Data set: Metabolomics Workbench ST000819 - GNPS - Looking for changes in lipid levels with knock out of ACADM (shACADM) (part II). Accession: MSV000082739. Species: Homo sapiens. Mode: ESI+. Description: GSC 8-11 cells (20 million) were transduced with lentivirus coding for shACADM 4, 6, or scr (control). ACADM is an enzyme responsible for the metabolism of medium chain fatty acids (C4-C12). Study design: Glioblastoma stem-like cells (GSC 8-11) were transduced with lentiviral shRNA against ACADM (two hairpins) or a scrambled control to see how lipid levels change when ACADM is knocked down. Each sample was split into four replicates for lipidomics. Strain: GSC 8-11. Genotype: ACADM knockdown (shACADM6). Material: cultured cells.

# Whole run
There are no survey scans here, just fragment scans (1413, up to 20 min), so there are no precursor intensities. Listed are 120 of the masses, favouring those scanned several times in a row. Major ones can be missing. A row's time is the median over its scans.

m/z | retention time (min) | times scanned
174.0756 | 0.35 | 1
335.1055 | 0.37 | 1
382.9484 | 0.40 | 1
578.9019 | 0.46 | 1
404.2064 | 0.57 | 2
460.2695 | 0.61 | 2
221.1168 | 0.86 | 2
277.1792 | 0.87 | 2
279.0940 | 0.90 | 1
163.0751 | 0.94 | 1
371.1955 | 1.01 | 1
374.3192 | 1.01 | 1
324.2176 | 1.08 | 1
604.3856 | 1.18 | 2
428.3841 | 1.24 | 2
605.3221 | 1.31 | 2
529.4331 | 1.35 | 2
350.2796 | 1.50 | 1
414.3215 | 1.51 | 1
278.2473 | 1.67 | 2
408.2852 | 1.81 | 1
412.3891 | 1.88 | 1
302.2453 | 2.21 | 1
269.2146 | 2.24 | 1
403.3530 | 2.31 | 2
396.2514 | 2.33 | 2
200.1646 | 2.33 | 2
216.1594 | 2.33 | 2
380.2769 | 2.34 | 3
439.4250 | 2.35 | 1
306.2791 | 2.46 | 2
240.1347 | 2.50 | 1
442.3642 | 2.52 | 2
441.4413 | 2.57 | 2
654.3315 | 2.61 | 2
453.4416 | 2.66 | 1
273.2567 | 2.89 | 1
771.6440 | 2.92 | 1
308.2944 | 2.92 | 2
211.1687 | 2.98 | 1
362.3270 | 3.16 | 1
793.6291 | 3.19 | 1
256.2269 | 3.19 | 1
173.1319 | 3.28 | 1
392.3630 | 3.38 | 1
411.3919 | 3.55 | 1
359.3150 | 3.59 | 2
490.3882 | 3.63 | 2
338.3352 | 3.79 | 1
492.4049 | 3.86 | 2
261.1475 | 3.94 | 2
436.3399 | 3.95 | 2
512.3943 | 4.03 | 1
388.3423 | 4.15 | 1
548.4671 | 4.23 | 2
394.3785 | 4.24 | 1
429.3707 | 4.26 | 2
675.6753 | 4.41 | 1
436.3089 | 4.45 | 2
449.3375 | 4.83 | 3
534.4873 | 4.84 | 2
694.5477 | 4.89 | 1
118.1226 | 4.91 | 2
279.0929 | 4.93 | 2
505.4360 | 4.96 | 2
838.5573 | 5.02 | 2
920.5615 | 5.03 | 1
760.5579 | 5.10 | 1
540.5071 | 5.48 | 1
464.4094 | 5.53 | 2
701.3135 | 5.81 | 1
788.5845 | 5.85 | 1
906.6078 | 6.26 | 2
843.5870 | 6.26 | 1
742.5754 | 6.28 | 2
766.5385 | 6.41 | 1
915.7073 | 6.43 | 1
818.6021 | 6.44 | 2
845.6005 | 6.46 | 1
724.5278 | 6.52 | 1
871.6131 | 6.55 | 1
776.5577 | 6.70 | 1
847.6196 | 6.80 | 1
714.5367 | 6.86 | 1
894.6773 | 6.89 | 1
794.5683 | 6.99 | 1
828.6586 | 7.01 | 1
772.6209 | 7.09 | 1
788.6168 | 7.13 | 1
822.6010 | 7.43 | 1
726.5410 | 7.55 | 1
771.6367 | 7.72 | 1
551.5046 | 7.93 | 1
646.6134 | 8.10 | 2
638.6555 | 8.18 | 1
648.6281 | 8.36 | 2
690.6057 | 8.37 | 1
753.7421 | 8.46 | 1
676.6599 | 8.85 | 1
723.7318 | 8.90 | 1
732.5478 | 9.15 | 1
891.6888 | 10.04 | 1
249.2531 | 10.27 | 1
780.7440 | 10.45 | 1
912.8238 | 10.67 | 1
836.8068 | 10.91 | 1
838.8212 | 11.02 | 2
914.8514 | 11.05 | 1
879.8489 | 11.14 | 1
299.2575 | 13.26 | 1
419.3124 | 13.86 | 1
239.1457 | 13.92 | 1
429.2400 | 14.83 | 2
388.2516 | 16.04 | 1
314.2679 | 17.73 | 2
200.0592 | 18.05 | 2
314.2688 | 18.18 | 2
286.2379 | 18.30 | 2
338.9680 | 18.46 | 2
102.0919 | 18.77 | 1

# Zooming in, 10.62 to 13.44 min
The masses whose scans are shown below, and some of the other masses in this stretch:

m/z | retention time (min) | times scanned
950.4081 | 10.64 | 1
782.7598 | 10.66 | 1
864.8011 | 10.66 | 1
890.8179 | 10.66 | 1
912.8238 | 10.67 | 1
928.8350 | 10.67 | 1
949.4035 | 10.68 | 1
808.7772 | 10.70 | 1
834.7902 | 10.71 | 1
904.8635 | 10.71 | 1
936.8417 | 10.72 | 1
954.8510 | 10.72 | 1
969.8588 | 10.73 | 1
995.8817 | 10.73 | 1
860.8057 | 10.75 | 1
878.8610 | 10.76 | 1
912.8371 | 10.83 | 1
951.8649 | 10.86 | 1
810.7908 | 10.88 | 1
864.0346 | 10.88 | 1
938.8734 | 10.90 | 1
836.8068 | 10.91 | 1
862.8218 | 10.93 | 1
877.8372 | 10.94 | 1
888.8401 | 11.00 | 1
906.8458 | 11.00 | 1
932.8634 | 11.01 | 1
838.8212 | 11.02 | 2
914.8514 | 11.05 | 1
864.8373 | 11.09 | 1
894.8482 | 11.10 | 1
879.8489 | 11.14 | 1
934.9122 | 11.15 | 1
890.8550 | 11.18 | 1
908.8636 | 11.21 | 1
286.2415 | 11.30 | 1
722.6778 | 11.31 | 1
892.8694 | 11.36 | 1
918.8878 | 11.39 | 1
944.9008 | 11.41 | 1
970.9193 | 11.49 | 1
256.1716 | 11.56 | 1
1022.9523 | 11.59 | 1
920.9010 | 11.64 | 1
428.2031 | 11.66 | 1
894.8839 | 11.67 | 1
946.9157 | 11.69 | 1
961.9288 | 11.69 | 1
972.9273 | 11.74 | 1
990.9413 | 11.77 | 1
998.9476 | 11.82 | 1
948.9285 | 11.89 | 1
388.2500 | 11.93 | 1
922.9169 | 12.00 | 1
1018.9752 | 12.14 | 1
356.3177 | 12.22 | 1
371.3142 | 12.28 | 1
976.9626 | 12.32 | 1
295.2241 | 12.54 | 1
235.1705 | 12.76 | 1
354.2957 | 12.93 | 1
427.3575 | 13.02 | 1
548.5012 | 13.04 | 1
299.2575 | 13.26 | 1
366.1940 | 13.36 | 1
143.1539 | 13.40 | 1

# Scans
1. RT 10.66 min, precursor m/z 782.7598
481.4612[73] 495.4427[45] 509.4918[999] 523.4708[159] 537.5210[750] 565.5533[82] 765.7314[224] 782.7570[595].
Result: Likely formula C49H96O5 ([M+NH4]+, ion C49H100NO5+). Class: Glycerolipids.
Peak formulas, by exact mass:
782.7570 C49H100NO5+ precursor
765.7314 C49H97O5+ (loss of NH3)
565.5533 C37H73O3+
537.5210 C35H69O3+
509.4918 C33H65O3+
481.4612 C31H61O3+

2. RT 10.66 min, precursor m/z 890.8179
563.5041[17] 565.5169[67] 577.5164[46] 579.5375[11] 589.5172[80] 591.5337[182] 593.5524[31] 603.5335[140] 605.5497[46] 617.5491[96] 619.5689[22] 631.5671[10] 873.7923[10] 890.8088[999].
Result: Level 3: TG 53:2 | C56H104O6 | [M+NH4]+. Sum composition; the individual chains are not resolved.
Peak formulas, by exact mass:
890.8088 C56H108NO6+ precursor
873.7923 C56H105O6+ (loss of NH3)
631.5671 C41H75O4+
619.5689 C40H75O4+
617.5491 C40H73O4+
605.5497 C39H73O4+
603.5335 C39H71O4+
593.5524 C38H73O4+
591.5337 C38H71O4+
589.5172 C38H69O4+
579.5375 C37H71O4+
577.5164 C37H69O4+
565.5169 C36H69O4+
563.5041 C36H67O4+

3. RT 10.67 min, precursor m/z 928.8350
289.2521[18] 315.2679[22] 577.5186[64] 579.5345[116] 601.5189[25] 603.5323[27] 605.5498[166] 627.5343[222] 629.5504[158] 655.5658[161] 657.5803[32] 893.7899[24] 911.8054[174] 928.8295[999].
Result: [M+NH4]+ of TG 56:4, C59H106O6 (rule-based lipid annotation).
Peak formulas, by exact mass:
928.8295 C59H110NO6+ precursor
911.8054 C59H107O6+ (loss of NH3)
657.5803 C43H77O4+
655.5658 C43H75O4+
629.5504 C41H73O4+
627.5343 C41H71O4+
605.5498 C39H73O4+
603.5323 C39H71O4+
601.5189 C39H69O4+
579.5345 C37H71O4+
577.5186 C37H69O4+
315.2679 C22H35O+
289.2521 C20H33O+

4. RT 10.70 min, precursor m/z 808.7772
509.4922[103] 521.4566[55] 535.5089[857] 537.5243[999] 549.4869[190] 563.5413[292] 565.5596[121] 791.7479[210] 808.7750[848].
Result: Likely formula C51H98O5 ([M+NH4]+, ion C51H102NO5+).
Peak formulas, by exact mass:
808.7750 C51H102NO5+ precursor
791.7479 C51H99O5+ (loss of NH3)
563.5413 C37H71O3+
537.5243 C35H69O3+
535.5089 C35H67O3+
509.4922 C33H65O3+

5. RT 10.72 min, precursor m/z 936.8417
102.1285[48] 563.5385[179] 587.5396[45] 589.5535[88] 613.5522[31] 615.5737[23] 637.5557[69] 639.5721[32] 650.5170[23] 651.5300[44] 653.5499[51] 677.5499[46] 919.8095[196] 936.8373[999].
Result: Tentative composition C61H110NO5+.
Peak formulas, by exact mass:
936.8373 C61H110NO5+ precursor
919.8095 C61H107O5+ (loss of NH3)
653.5499 C43H73O4+
639.5721 C43H75O3+
637.5557 C43H73O3+
613.5522 C41H73O3+
589.5535 C39H73O3+
587.5396 C39H71O3+
563.5385 C37H71O3+

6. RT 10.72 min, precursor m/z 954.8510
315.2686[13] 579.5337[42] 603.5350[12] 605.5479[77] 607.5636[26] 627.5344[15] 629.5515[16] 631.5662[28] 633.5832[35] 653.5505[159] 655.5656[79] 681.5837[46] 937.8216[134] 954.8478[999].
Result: triacylglycerol; TG 58:5; C61H108O6; [M+NH4]+. Sum composition; the individual chains are not resolved.
Peak formulas, by exact mass:
954.8478 C61H112NO6+ precursor
937.8216 C61H109O6+ (loss of NH3)
681.5837 C45H77O4+
655.5656 C43H75O4+
653.5505 C43H73O4+
633.5832 C41H77O4+
631.5662 C41H75O4+
629.5515 C41H73O4+
627.5344 C41H71O4+
607.5636 C39H75O4+
605.5479 C39H73O4+
603.5350 C39H71O4+
579.5337 C37H71O4+
315.2686 C22H35O+

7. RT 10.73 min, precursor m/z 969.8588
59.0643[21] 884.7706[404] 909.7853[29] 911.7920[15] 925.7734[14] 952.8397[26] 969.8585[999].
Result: Tentative composition C61H113N2O6+. Another ion of the same compound would help confirm this.
Peak formulas, by exact mass:
969.8585 C61H113N2O6+ precursor
909.7853 C59H105O6+ (loss of C2H8N2)
884.7706 C56H102NO6+ (loss of C5H11N)

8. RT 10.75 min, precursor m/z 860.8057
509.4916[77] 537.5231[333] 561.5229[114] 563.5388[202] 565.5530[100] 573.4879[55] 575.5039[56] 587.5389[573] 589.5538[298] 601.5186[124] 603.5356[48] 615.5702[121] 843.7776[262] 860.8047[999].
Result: Likely formula C55H102O5 ([M+NH4]+, ion C55H106NO5+). Class: Glycerolipids.
Peak formulas, by exact mass:
860.8047 C55H106NO5+ precursor
843.7776 C55H103O5+ (loss of NH3)
615.5702 C41H75O3+
603.5356 C39H71O4+
589.5538 C39H73O3+
587.5389 C39H71O3+
575.5039 C37H67O4+
565.5530 C37H73O3+
563.5388 C37H71O3+
561.5229 C37H69O3+
537.5231 C35H69O3+
509.4916 C33H65O3+

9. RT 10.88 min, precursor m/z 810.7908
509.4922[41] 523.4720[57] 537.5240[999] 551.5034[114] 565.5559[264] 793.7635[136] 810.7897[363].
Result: Tentative composition C51H104NO5+.
Peak formulas, by exact mass:
810.7897 C51H104NO5+ precursor
793.7635 C51H101O5+ (loss of NH3)
565.5559 C37H73O3+
537.5240 C35H69O3+
509.4922 C33H65O3+

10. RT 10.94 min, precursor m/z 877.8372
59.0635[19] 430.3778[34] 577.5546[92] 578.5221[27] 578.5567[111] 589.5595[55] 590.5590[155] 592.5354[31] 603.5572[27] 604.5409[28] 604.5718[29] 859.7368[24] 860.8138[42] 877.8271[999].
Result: Tentative composition C55H109N2O5+. Another ion of the same compound would help confirm this.

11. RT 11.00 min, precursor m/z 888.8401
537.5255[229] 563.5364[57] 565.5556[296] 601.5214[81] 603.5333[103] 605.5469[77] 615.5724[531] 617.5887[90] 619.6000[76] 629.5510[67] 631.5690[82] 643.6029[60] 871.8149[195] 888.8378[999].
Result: Tentative composition C57H110NO5+.
Peak formulas, by exact mass:
888.8378 C57H110NO5+ precursor
871.8149 C57H107O5+ (loss of NH3)
643.6029 C43H79O3+
631.5690 C41H75O4+
619.6000 C41H79O3+
617.5887 C41H77O3+
615.5724 C41H75O3+
605.5469 C39H73O4+
603.5333 C39H71O4+
565.5556 C37H73O3+
537.5255 C35H69O3+

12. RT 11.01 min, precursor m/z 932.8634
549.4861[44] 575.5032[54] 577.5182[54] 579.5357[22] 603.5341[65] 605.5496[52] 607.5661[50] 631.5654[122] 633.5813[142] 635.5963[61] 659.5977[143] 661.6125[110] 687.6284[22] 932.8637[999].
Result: triacylglycerol; TG 56:2; C59H110O6; [M+NH4]+.
Peak formulas, by exact mass:
932.8637 C59H114NO6+ precursor
687.6284 C45H83O4+
661.6125 C43H81O4+
659.5977 C43H79O4+
635.5963 C41H79O4+
633.5813 C41H77O4+
631.5654 C41H75O4+
607.5661 C39H75O4+
605.5496 C39H73O4+
603.5341 C39H71O4+
579.5357 C37H71O4+
577.5182 C37H69O4+
575.5032 C37H67O4+
549.4861 C35H65O4+

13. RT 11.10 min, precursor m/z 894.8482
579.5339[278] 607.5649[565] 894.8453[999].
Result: Lipid: TG 53:0 (C56H108O6, [M+NH4]+).
Peak formulas, by exact mass:
894.8453 C56H112NO6+ precursor
607.5649 C39H75O4+
579.5339 C37H71O4+

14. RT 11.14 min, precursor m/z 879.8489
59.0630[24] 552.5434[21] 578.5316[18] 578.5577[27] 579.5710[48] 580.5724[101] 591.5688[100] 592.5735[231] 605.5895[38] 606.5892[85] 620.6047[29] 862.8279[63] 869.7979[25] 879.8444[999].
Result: The ion is C55H111N2O5+. Another ion of the same compound would help confirm this.

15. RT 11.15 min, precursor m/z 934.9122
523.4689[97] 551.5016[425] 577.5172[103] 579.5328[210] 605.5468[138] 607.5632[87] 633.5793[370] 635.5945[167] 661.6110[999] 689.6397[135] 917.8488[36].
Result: Tentative composition C60H120NO5+.

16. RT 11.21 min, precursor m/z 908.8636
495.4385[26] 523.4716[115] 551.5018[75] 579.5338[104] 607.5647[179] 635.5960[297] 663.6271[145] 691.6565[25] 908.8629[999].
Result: Lipid: TG 54:0 (C57H110O6, [M+NH4]+).
Peak formulas, by exact mass:
908.8629 C57H114NO6+ precursor
691.6565 C45H87O4+
663.6271 C43H83O4+
635.5960 C41H79O4+
607.5647 C39H75O4+
579.5338 C37H71O4+
551.5018 C35H67O4+
523.4716 C33H63O4+
495.4385 C31H59O4+

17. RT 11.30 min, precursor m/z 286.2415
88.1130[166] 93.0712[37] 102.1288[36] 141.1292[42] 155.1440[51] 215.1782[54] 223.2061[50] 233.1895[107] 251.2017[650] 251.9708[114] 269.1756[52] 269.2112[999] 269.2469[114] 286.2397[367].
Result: No confident match or formula.

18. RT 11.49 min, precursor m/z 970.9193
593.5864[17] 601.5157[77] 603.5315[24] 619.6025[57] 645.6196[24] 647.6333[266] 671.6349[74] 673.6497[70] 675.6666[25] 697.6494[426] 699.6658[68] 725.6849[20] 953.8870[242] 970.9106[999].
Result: Tentative composition C63H120NO5+.
Peak formulas, by exact mass:
970.9106 C63H120NO5+ precursor
953.8870 C63H117O5+ (loss of NH3)
725.6849 C49H89O3+
699.6658 C47H87O3+
697.6494 C47H85O3+
675.6666 C45H87O3+
673.6497 C45H85O3+
671.6349 C45H83O3+
647.6333 C43H83O3+
645.6196 C43H81O3+
619.6025 C41H79O3+
603.5315 C39H71O4+
601.5157 C39H69O4+

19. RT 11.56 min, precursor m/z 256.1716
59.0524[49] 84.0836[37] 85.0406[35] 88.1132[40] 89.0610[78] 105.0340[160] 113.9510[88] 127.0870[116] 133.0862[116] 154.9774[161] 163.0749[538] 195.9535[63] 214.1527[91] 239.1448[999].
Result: Precursor loses NH3 to 239.1448.

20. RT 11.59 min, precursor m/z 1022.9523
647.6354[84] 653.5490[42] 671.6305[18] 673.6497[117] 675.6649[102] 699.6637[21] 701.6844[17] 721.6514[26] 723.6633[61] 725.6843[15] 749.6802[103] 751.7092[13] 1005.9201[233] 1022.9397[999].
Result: Likely formula C67H120O5 ([M+NH4]+, ion C67H124NO5+). Class: Glycerolipids.
Peak formulas, by exact mass:
1022.9397 C67H124NO5+ precursor
1005.9201 C67H121O5+ (loss of NH3)
749.6802 C51H89O3+
725.6843 C49H89O3+
723.6633 C49H87O3+
721.6514 C49H85O3+
699.6637 C47H87O3+
675.6649 C45H87O3+
673.6497 C45H85O3+
671.6305 C45H83O3+
653.5490 C43H73O4+
647.6354 C43H83O3+

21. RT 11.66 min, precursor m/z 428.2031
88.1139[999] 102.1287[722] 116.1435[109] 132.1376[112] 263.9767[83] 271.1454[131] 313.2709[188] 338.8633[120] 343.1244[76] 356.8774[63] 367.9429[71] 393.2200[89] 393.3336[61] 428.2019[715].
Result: By mass alone: 132.1376 C7H18NO+, 116.1435 C7H18N+, 102.1287 C6H16N+.

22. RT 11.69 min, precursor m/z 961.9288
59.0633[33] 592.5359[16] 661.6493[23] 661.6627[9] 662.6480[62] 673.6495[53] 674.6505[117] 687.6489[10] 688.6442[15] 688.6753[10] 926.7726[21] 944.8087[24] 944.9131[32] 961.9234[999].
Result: The ion is C61H121N2O5+. Another ion of the same compound would help confirm this.

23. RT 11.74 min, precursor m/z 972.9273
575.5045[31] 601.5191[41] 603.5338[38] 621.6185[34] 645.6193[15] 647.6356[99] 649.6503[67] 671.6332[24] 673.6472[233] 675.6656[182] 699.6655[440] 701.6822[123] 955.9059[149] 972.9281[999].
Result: Tentative composition C63H122NO5+. Another ion of the same compound would help confirm this.
Peak formulas, by exact mass:
972.9281 C63H122NO5+ precursor
955.9059 C63H119O5+ (loss of NH3)
701.6822 C47H89O3+
699.6655 C47H87O3+
675.6656 C45H87O3+
673.6472 C45H85O3+
671.6332 C45H83O3+
649.6503 C43H85O3+
647.6356 C43H83O3+
621.6185 C41H81O3+
603.5338 C39H71O4+
575.5045 C37H67O4+

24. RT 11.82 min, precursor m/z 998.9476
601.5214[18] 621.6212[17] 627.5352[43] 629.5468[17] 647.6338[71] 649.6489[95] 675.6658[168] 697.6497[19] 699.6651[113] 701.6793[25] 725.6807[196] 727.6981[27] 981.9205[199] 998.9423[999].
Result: Tentative composition C65H124NO5+.
Peak formulas, by exact mass:
998.9423 C65H124NO5+ precursor
981.9205 C65H121O5+ (loss of NH3)
727.6981 C49H91O3+
725.6807 C49H89O3+
701.6793 C47H89O3+
699.6651 C47H87O3+
697.6497 C47H85O3+
675.6658 C45H87O3+
649.6489 C43H85O3+
647.6338 C43H83O3+
629.5468 C41H73O4+
601.5214 C39H69O4+

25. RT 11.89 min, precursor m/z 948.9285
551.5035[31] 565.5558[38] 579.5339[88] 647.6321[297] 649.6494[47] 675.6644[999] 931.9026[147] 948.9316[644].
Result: Tentative composition C61H122NO5+.
Peak formulas, by exact mass:
948.9316 C61H122NO5+ precursor
931.9026 C61H119O5+ (loss of NH3)
675.6644 C45H87O3+
649.6494 C43H85O3+
647.6321 C43H83O3+
579.5339 C37H71O4+

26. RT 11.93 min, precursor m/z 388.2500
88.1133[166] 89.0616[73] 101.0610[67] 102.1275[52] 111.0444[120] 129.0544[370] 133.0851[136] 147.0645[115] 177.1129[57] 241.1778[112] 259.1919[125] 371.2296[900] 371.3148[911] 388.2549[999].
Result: By mass alone: 111.0444 C6H7O2+, 102.1275 C6H16N+.

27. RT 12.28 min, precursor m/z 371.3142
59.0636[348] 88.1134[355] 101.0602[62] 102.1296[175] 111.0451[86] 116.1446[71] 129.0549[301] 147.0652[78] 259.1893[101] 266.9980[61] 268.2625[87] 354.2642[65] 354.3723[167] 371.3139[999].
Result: By mass alone: 129.0549 C6H9O3+, 101.0602 C5H9O2+.

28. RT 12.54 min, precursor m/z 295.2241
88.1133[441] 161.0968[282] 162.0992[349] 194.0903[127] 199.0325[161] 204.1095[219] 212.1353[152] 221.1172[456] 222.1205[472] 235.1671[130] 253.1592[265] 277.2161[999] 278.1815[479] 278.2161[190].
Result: No annotation.

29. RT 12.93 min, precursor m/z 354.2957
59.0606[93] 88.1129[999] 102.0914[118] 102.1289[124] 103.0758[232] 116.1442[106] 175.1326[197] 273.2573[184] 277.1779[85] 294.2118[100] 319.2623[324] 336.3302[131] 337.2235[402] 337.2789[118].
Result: By mass alone: 116.1442 C7H18N+, 103.0758 C5H11O2+, 88.1129 C5H14N+, 59.0606 C2H7N2+.

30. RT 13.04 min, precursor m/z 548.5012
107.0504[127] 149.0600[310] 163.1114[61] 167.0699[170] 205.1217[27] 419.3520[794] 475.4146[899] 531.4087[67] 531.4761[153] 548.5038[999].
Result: Likely Irganox 1076, CCCCCCCCCCCCCCCCCCOC(=O)CCc1cc(C(C)(C)C)c(O)c(C(C)(C)C)c1 or a close isomer (C35H62O3, [M+NH4]+).
Possible structures for C35H62O3 [M+NH4]+ (probability):
Irganox 1076, CCCCCCCCCCCCCCCCCCOC(=O)CCc1cc(C(C)(C)C)c(O)c(C(C)(C)C)c1: 39%
octadecyl 3-(2,3-ditert-butyl-4-hydroxyphenyl)propanoate, CCCCCCCCCCCCCCCCCCOC(=O)CCc1ccc(O)c(C(C)(C)C)c1C(C)(C)C: 3%
something else: 58%
Peak formulas, by exact mass:
548.5038 C35H66NO3+ precursor
531.4761 C35H63O3+ (loss of NH3)
475.4146 C31H55O3+ (loss of C4H11N)
419.3520 C27H47O3+
167.0699 C9H11O3+
163.1114 C11H15O+
149.0600 C9H9O2+

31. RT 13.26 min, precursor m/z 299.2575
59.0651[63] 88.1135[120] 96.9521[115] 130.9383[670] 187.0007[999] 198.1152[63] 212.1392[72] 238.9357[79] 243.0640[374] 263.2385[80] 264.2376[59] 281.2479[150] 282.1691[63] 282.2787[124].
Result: Tentative composition C18H35O3+. The call may need more than this one scan. Some main peaks are unassigned, so the spectrum may be mixed.

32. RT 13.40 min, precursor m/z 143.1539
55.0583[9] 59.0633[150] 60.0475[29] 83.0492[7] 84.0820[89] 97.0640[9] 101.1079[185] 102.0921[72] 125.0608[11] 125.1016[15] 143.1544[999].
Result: Tentative composition C8H19N2+. The call may need more than this one scan.

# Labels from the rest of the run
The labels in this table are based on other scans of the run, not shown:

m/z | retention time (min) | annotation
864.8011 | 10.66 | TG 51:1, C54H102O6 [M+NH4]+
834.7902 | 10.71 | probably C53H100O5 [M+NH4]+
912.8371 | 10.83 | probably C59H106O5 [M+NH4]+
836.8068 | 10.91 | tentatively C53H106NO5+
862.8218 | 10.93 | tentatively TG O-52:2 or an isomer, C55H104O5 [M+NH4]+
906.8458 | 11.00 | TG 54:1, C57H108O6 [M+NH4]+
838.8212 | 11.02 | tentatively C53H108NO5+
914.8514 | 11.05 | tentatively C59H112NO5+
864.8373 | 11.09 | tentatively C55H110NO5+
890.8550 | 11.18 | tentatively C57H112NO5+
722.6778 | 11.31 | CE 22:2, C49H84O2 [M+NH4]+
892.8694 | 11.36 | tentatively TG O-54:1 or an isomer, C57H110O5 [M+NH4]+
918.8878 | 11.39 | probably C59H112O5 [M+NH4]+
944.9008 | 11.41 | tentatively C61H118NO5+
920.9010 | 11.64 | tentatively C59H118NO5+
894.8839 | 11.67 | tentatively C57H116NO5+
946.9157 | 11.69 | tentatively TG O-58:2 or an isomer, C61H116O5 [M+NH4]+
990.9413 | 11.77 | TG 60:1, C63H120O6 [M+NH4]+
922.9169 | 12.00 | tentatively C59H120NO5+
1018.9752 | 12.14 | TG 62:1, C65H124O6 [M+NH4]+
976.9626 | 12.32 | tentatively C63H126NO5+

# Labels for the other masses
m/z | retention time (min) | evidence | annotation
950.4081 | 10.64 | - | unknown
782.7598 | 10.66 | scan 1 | probably C49H96O5 [M+NH4]+
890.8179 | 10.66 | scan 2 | TG 53:2, C56H104O6 [M+NH4]+
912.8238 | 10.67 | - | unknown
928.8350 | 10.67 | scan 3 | TG 56:4, C59H106O6 [M+NH4]+
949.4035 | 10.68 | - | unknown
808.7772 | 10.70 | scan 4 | probably C51H98O5 [M+NH4]+
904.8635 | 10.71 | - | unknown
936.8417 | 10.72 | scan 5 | tentatively C61H110NO5+
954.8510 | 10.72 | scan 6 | TG 58:5, C61H108O6 [M+NH4]+
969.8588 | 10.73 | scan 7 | tentatively C61H113N2O6+
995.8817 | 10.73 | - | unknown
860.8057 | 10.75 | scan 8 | probably C55H102O5 [M+NH4]+
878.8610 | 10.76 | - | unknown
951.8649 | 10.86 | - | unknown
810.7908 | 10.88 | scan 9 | tentatively C51H104NO5+
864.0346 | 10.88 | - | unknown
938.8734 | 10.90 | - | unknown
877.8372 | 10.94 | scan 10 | tentatively C55H109N2O5+
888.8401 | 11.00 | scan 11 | tentatively C57H110NO5+
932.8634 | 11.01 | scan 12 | TG 56:2, C59H110O6 [M+NH4]+
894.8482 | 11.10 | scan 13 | TG 53:0, C56H108O6 [M+NH4]+
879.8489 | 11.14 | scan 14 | probably C55H111N2O5+
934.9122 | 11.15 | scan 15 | tentatively C60H120NO5+
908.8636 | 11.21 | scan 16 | TG 54:0, C57H110O6 [M+NH4]+
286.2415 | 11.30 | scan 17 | unknown
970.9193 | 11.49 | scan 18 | tentatively C63H120NO5+
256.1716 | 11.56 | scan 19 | unknown
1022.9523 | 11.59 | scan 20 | probably C67H120O5 [M+NH4]+
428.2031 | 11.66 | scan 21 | unknown
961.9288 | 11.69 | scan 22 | probably C61H121N2O5+
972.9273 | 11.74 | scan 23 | tentatively C63H122NO5+
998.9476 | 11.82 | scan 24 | tentatively C65H124NO5+
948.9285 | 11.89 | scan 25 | tentatively C61H122NO5+
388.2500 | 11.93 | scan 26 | unknown
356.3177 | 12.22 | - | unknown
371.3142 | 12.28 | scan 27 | unknown
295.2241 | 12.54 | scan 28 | unknown
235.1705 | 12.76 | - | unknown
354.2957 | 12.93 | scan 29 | unknown
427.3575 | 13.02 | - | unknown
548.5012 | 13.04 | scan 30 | likely Irganox 1076 or an isomer, C35H62O3 [M+NH4]+, usually a lab contaminant
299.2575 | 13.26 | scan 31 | tentatively C18H35O3+ (the spectrum may be mixed)
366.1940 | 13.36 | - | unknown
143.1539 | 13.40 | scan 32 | tentatively C8H19N2+